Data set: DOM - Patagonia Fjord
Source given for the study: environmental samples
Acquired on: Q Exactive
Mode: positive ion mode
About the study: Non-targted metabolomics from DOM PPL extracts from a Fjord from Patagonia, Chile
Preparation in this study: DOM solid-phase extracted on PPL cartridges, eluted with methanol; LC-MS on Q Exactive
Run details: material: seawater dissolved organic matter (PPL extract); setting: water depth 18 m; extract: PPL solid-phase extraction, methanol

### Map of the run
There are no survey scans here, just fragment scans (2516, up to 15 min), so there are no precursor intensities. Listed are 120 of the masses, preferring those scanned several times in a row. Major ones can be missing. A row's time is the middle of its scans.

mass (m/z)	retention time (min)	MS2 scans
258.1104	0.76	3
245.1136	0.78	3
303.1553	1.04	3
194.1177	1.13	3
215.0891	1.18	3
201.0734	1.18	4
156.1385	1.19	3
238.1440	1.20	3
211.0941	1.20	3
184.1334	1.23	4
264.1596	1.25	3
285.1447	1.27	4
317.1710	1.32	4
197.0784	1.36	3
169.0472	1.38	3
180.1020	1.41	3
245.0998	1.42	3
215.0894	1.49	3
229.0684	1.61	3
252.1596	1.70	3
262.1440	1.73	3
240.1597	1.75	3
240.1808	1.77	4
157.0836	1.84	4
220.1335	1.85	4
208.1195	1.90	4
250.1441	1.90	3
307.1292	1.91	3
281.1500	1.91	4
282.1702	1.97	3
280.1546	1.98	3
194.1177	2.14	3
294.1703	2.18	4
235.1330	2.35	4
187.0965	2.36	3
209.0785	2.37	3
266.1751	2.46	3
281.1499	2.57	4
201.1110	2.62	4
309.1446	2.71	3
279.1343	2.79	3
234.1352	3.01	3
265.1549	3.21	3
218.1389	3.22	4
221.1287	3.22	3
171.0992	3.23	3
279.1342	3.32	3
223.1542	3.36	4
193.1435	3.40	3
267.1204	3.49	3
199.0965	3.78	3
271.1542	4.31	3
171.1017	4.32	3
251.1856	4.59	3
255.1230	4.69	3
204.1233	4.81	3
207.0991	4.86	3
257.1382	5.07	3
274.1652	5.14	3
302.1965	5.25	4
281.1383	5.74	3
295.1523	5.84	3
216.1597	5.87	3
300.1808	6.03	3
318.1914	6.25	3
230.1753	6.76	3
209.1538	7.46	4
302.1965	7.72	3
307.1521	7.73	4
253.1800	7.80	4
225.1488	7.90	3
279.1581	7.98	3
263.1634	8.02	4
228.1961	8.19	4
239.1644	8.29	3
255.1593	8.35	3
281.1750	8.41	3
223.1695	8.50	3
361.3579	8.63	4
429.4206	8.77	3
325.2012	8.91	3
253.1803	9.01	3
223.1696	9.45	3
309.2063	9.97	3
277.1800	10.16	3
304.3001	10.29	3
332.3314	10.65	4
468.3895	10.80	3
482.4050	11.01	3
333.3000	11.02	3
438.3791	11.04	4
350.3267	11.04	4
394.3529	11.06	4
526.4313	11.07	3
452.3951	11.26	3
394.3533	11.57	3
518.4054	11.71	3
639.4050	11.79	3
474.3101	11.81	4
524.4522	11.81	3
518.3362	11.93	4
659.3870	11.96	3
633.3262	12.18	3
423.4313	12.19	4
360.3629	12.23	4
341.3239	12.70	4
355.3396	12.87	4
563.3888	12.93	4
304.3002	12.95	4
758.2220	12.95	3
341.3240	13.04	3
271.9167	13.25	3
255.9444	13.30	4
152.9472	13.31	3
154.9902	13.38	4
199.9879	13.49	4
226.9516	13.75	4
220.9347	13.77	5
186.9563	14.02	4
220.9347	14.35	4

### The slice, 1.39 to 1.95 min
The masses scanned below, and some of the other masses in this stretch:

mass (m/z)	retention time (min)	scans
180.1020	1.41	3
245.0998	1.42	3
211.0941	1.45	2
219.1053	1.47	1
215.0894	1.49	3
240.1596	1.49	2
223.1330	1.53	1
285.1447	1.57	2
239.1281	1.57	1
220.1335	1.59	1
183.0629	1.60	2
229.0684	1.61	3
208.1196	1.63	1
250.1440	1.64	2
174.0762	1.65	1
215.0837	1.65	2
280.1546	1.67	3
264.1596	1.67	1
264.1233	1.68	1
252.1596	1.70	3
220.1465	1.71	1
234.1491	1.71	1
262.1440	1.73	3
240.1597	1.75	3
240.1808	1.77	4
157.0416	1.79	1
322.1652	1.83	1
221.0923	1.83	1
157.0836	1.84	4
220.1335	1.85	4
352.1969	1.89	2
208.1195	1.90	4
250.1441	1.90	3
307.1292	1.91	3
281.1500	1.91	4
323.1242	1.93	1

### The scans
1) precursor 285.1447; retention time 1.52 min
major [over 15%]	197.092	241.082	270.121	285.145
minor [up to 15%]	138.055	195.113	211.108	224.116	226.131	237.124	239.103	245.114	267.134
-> Palythene, C13H20N2O5, [M+H]+, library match (level 2). SMILES COC1=C(NC=CC)CC(O)(CO)CC1=NCC(=O)O Alternative with the same formula: CCC=NC1=C(OC)C(=NCC(=O)O)CC(O)(CO)C1.
Peak assignments:
- 138.055 = C7H8NO2+
- 195.113 = C10H15N2O2+ (C3H6O3 lost)
- 197.092 = C9H13N2O3+ (C4H8O2 lost)
- 226.131 = C11H18N2O3+•
- 239.103 = C11H15N2O4+ (C2H6O lost)
- 241.082 = C10H13N2O5+ (C3H8 lost)
- 267.134 = C13H19N2O4+ (H2O lost)
- 270.121 = C12H18N2O5+•
- 285.145 = precursor

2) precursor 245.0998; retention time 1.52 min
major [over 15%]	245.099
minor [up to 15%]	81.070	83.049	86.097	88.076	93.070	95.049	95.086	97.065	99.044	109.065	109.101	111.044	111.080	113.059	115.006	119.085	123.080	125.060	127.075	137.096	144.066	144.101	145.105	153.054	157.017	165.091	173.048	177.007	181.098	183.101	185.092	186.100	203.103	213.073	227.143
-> Mass differences fit CH4O to 213.073. By mass alone: 127.075 C7H11O2+, 119.085 C9H11+, 113.059 C6H9O2+, 111.080 C7H11O+, 111.044 C6H7O2+, 109.065 C7H9O+, 95.086 C7H11+, 95.049 C6H7O+, 93.070 C7H9+, 88.076 C4H10NO+, 86.097 C5H12N+, 83.049 C5H7O+, 81.070 C6H9+.

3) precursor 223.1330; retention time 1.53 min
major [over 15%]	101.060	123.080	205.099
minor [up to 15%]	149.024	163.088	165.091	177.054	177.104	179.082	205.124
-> Ion C13H19O3+, likely [M+H]+ of C13H18O3; structure open. (p = 0.96).
Peak assignments:
- 101.060 = C5H9O2+

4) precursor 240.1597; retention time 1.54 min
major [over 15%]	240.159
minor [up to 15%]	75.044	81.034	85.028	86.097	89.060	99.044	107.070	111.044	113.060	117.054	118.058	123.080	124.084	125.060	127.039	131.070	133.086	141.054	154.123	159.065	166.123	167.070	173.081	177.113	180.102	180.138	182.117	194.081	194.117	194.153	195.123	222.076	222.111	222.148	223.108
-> Tentative composition C13H22NO3+. A better scan would help confirm this. (p = 0.89).
Peak assignments:
- 75.044 = C3H7O2+
- 81.034 = C5H5O+
- 85.028 = C4H5O2+
- 86.097 = C5H12N+
- 99.044 = C5H7O2+
- 107.070 = C4H11O3+
- 111.044 = C6H7O2+
- 113.060 = C6H9O2+
- 117.054 = C5H9O3+
- 125.060 = C7H9O2+
- 127.039 = C6H7O3+
- 131.070 = C6H11O3+
- 141.054 = C7H9O3+ (C6H13N lost)
- 154.123 = C9H16NO+ (C4H6O2 lost)
- 166.123 = C10H16NO+ (C3H6O2 lost)
- 167.070 = C9H11O3+ (C4H11N lost)
- 180.102 = C10H14NO2+ (C3H8O lost)
- 180.138 = C11H18NO+ (C2H4O2 lost)
- 182.117 = C10H16NO2+ (C3H6O lost)
- 194.117 = C11H16NO2+ (C2H6O lost)
- 194.153 = C12H20NO+ (CH2O2 lost)
- 222.148 = C13H20NO2+ (H2O lost)
- 240.159 = precursor

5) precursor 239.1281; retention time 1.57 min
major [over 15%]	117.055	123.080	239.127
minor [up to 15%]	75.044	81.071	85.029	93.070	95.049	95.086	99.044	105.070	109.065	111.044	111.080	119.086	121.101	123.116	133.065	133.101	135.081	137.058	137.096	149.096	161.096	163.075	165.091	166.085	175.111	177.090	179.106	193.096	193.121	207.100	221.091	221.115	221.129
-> Ion C13H19O4+, likely [M+H]+ of C13H18O4; structure open. (p = 0.81).
Peak assignments:
- 75.044 = C3H7O2+
- 85.029 = C4H5O2+
- 95.049 = C6H7O+
- 111.080 = C7H11O+
- 117.055 = C5H9O3+
- 161.096 = C11H13O+ (C2H6O3 lost)
- 165.091 = C10H13O2+ (C3H6O2 lost)
- 179.106 = C11H15O2+ (C2H4O2 lost)
- 239.127 = precursor

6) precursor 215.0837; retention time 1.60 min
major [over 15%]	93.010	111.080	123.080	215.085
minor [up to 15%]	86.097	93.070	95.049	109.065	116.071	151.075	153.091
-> Candidate ion formulas, none certain: C11H16ClO2+ 0.18. By mass alone: 153.091 C9H13O2+, 111.080 C7H11O+, 109.065 C7H9O+.

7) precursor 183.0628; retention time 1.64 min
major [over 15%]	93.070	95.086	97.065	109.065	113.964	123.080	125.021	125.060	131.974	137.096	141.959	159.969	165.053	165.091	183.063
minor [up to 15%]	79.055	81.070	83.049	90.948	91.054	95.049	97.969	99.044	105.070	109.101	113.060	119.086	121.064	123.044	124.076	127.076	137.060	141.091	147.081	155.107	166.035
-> Tentative composition C7H12NaO4+. A better scan would help confirm this. Some main peaks are unassigned, so the spectrum may be mixed.

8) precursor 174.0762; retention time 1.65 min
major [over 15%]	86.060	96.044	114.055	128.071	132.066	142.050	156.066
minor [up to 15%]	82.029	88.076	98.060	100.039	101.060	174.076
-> Ion C7H12NO4+, likely [M+H]+ of C7H11NO4; structure open. (p = 1.00). Class: Carboxylic acids and derivatives.
Peak assignments:
- 86.060 = C4H8NO+ (C3H4O3 lost)
- 88.076 = C4H10NO+ (C3H2O3 lost)
- 96.044 = C5H6NO+ (C2H6O3 lost)
- 98.060 = C5H8NO+ (C2H4O3 lost)
- 100.039 = C4H6NO2+ (C3H6O2 lost)
- 101.060 = C5H9O2+ (C2H3NO2 lost)
- 114.055 = C5H8NO2+ (C2H4O2 lost)
- 128.071 = C6H10NO2+ (CH2O2 lost)
- 132.066 = C5H10NO3+ (C2H2O lost)
- 142.050 = C6H8NO3+ (CH4O lost)
- 156.066 = C7H10NO3+ (H2O lost)
- 174.076 = precursor

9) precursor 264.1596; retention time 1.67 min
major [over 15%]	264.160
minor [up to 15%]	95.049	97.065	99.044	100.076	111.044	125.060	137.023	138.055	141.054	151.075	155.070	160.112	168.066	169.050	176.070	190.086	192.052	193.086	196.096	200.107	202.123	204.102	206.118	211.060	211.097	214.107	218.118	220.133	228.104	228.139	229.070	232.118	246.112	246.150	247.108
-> Ion C15H22NO3+, likely [M+H]+ of C15H21NO3; structure open. (p = 0.80).
Peak assignments:
- 95.049 = C6H7O+
- 97.065 = C6H9O+
- 99.044 = C5H7O2+
- 100.076 = C5H10NO+
- 111.044 = C6H7O2+
- 125.060 = C7H9O2+
- 137.023 = C7H5O3+
- 138.055 = C7H8NO2+
- 141.054 = C7H9O3+
- 151.075 = C9H11O2+
- 155.070 = C8H11O3+
- 160.112 = C11H14N+
- 168.066 = C8H10NO3+ (C7H12 lost)
- 176.070 = C10H10NO2+ (C5H12O lost)
- 190.086 = C11H12NO2+ (C4H10O lost)
- 193.086 = C11H13O3+ (C4H9N lost)
- 196.096 = C10H14NO3+ (C5H8 lost)
- 200.107 = C13H14NO+
- 202.123 = C13H16NO+ (C2H6O2 lost)
- 204.102 = C12H14NO2+ (C3H8O lost)
- 206.118 = C12H16NO2+ (C3H6O lost)
- 218.118 = C13H16NO2+ (C2H6O lost)
- 220.133 = C13H18NO2+ (C2H4O lost)
- 228.139 = C15H18NO+ (2 H2O lost)
- 246.150 = C15H20NO2+ (H2O lost)
- 264.160 = precursor

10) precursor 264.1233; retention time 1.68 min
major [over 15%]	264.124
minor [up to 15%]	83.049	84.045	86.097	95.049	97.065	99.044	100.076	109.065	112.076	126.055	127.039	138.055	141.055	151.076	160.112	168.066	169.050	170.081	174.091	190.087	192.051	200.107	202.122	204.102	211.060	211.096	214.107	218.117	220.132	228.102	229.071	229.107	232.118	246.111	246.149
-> The ion is C14H18NO4+. (p = 1.00).
Peak assignments:
- 83.049 = C5H7O+
- 84.045 = C4H6NO+
- 86.097 = C5H12N+
- 95.049 = C6H7O+
- 97.065 = C6H9O+
- 99.044 = C5H7O2+
- 100.076 = C5H10NO+
- 109.065 = C7H9O+
- 112.076 = C6H10NO+
- 126.055 = C6H8NO2+
- 127.039 = C6H7O3+
- 138.055 = C7H8NO2+
- 141.055 = C7H9O3+
- 151.076 = C9H11O2+
- 160.112 = C11H14N+
- 168.066 = C8H10NO3+ (C6H8O lost)
- 169.050 = C8H9O4+ (C6H9N lost)
- 170.081 = C8H12NO3+ (C6H6O lost)
- 174.091 = C11H12NO+ (C3H6O3 lost)
- 190.087 = C11H12NO2+ (C3H6O2 lost)
- 200.107 = C13H14NO+ (CH2O2 + H2O lost)
- 202.122 = C13H16NO+ (CH2O3 lost)
- 204.102 = C12H14NO2+ (C2H4O2 lost)
- 211.096 = C11H15O4+ (C3H3N lost)
- 214.107 = C10H16NO4+ (C4H2 lost)
- 218.117 = C13H16NO2+ (CH2O2 lost)
- 228.102 = C14H14NO2+ (2 H2O lost)
- 264.124 = precursor

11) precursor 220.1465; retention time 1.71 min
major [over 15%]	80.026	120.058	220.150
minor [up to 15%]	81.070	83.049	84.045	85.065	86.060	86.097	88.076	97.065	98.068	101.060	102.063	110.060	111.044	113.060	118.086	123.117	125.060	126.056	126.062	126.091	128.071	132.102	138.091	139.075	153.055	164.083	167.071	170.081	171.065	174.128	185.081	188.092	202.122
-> Ion C11H23ClNO+, likely [M+H]+ of C11H22ClNO; structure open. A better scan would help confirm this. (p = 0.74).
Possible structures for C11H22ClNO [M+H]+ (probability):
- CC1(C)CC(O)CC(C)(C)N1CCCl (in silico): 0.13
- not listed: 0.87
Peak assignments:
- 80.026 = C2H7ClN+
- 85.065 = C5H9O+
- 97.065 = C6H9O+
- 120.058 = C5H11ClN+
- 123.117 = C9H15+
- 164.083 = C7H15ClNO+ (C4H8 lost)

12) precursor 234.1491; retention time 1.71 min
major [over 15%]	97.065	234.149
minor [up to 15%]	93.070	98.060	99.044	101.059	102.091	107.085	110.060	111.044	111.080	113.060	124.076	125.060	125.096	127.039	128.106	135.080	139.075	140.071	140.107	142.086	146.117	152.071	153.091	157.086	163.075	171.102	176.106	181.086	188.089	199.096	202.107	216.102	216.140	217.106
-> The ion is C14H20NO2+. (p = 0.98).
Peak assignments:
- 93.070 = C7H9+
- 97.065 = C6H9O+
- 98.060 = C5H8NO+
- 99.044 = C5H7O2+
- 101.059 = C5H9O2+
- 102.091 = C5H12NO+
- 107.085 = C8H11+
- 110.060 = C6H8NO+
- 111.044 = C6H7O2+
- 111.080 = C7H11O+
- 113.060 = C6H9O2+
- 124.076 = C7H10NO+
- 125.060 = C7H9O2+
- 125.096 = C8H13O+
- 128.106 = C7H14NO+
- 135.080 = C9H11O+ (C5H9NO lost)
- 139.075 = C8H11O2+ (C6H9N lost)
- 140.071 = C7H10NO2+ (C7H10 lost)
- 140.107 = C8H14NO+ (C6H6O lost)
- 142.086 = C7H12NO2+ (C7H8 lost)
- 146.117 = C7H16NO2+ (C7H4 lost)
- 152.071 = C8H10NO2+ (C6H10 lost)
- 153.091 = C9H13O2+ (C5H7N lost)
- 163.075 = C10H11O2+ (C4H9N lost)
- 176.106 = C11H14NO+ (C3H6O lost)
- 234.149 = precursor

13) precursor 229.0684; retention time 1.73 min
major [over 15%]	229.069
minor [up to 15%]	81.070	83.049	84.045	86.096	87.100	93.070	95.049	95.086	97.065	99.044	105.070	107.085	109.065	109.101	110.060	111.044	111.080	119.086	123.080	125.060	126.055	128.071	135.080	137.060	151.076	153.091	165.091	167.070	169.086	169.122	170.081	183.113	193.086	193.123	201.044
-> By mass alone: 126.055 C6H8NO2+, 110.060 C6H8NO+, 105.070 C8H9+, 99.044 C5H7O2+, 97.065 C6H9O+, 84.045 C4H6NO+, 83.049 C5H7O+.

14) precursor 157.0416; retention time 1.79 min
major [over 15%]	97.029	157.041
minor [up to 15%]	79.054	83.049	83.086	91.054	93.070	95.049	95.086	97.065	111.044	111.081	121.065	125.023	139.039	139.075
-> By mass alone: 97.065 C6H9O+, 93.070 C7H9+, 83.049 C5H7O+.

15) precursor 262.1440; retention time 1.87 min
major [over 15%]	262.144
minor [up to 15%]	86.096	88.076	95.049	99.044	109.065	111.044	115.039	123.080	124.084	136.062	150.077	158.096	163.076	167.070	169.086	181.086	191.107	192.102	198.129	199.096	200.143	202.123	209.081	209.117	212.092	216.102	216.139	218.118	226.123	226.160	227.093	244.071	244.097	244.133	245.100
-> The ion is C15H20NO3+. (p = 0.98).
Peak assignments:
- 86.096 = C5H12N+
- 88.076 = C4H10NO+
- 95.049 = C6H7O+
- 99.044 = C5H7O2+
- 109.065 = C7H9O+
- 111.044 = C6H7O2+
- 115.039 = C5H7O3+
- 158.096 = C11H12N+
- 163.076 = C10H11O2+ (C5H9NO lost)
- 167.070 = C9H11O3+ (C6H9N lost)
- 169.086 = C9H13O3+ (C6H7N lost)
- 181.086 = C10H13O3+ (C5H7N lost)
- 191.107 = C12H15O2+ (C3H5NO lost)
- 192.102 = C11H14NO2+ (C4H6O lost)
- 198.129 = C14H16N+ (CH2O2 + H2O lost)
- 200.143 = C14H18N+ (CH2O3 lost)
- 202.123 = C13H16NO+ (C2H4O2 lost)
- 209.117 = C12H17O3+ (C3H3N lost)
- 216.102 = C13H14NO2+ (C2H6O lost)
- 216.139 = C14H18NO+ (CH2O2 lost)
- 218.118 = C13H16NO2+ (C2H4O lost)
- 226.123 = C15H16NO+ (2 H2O lost)
- 244.133 = C15H18NO2+ (H2O lost)
- 262.144 = precursor

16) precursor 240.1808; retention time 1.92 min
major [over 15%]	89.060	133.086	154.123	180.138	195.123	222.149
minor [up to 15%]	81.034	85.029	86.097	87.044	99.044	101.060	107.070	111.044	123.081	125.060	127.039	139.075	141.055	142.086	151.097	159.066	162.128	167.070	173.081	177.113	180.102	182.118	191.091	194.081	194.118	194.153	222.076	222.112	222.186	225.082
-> Ion C10H26NO5+, likely [M+NH4]+ of C10H22O5; structure open. (p = 0.89). Class: Organooxygen compounds.
Possible structures for C10H22O5 [M+NH4]+ (probability):
- 3,6,9,12-Tetraoxatetradecan-1-ol, CCOCCOCCOCCOCCO: 0.43
- not listed: 0.57
Peak assignments:
- 89.060 = C4H9O2+
- 99.044 = C5H7O2+
- 107.070 = C4H11O3+
- 151.097 = C6H15O4+ (C4H11NO lost)
- 154.123 = C9H16NO+
- 177.113 = C8H17O4+
- 195.123 = C8H19O5+ (C2H7N lost)

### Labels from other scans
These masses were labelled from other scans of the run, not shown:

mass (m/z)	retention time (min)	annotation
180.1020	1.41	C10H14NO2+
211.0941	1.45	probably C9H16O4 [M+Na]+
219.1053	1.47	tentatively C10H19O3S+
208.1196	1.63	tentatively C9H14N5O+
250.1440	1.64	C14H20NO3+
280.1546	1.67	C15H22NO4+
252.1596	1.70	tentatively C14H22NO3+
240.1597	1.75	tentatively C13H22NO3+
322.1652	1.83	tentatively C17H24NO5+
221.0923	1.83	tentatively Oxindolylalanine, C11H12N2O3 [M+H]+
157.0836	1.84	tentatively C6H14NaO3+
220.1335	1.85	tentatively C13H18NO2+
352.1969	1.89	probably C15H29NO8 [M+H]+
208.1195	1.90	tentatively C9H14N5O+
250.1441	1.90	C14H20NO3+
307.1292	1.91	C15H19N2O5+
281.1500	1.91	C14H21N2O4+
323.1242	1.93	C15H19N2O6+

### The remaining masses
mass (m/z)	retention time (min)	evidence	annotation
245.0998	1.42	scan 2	not assigned
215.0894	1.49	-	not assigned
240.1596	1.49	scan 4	tentatively C13H22NO3+
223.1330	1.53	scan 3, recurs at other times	probably C13H18O3 [M+H]+ (perhaps background, or a peak's tail)
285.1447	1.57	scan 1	putatively Palythene or an isomer, C13H20N2O5 [M+H]+
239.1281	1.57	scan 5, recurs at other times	probably C13H18O4 [M+H]+ (perhaps background, or a peak's tail)
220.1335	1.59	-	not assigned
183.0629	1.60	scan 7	tentatively C7H12NaO4+ (the spectrum may be mixed)
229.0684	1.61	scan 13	not assigned
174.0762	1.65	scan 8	probably C7H11NO4 [M+H]+
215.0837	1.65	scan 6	not assigned
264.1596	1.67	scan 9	probably C15H21NO3 [M+H]+
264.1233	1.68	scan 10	C14H18NO4+
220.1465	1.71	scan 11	probably C11H22ClNO [M+H]+
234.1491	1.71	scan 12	C14H20NO2+
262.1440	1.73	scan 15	C15H20NO3+
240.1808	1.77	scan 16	probably C10H22O5 [M+NH4]+
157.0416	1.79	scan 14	not assigned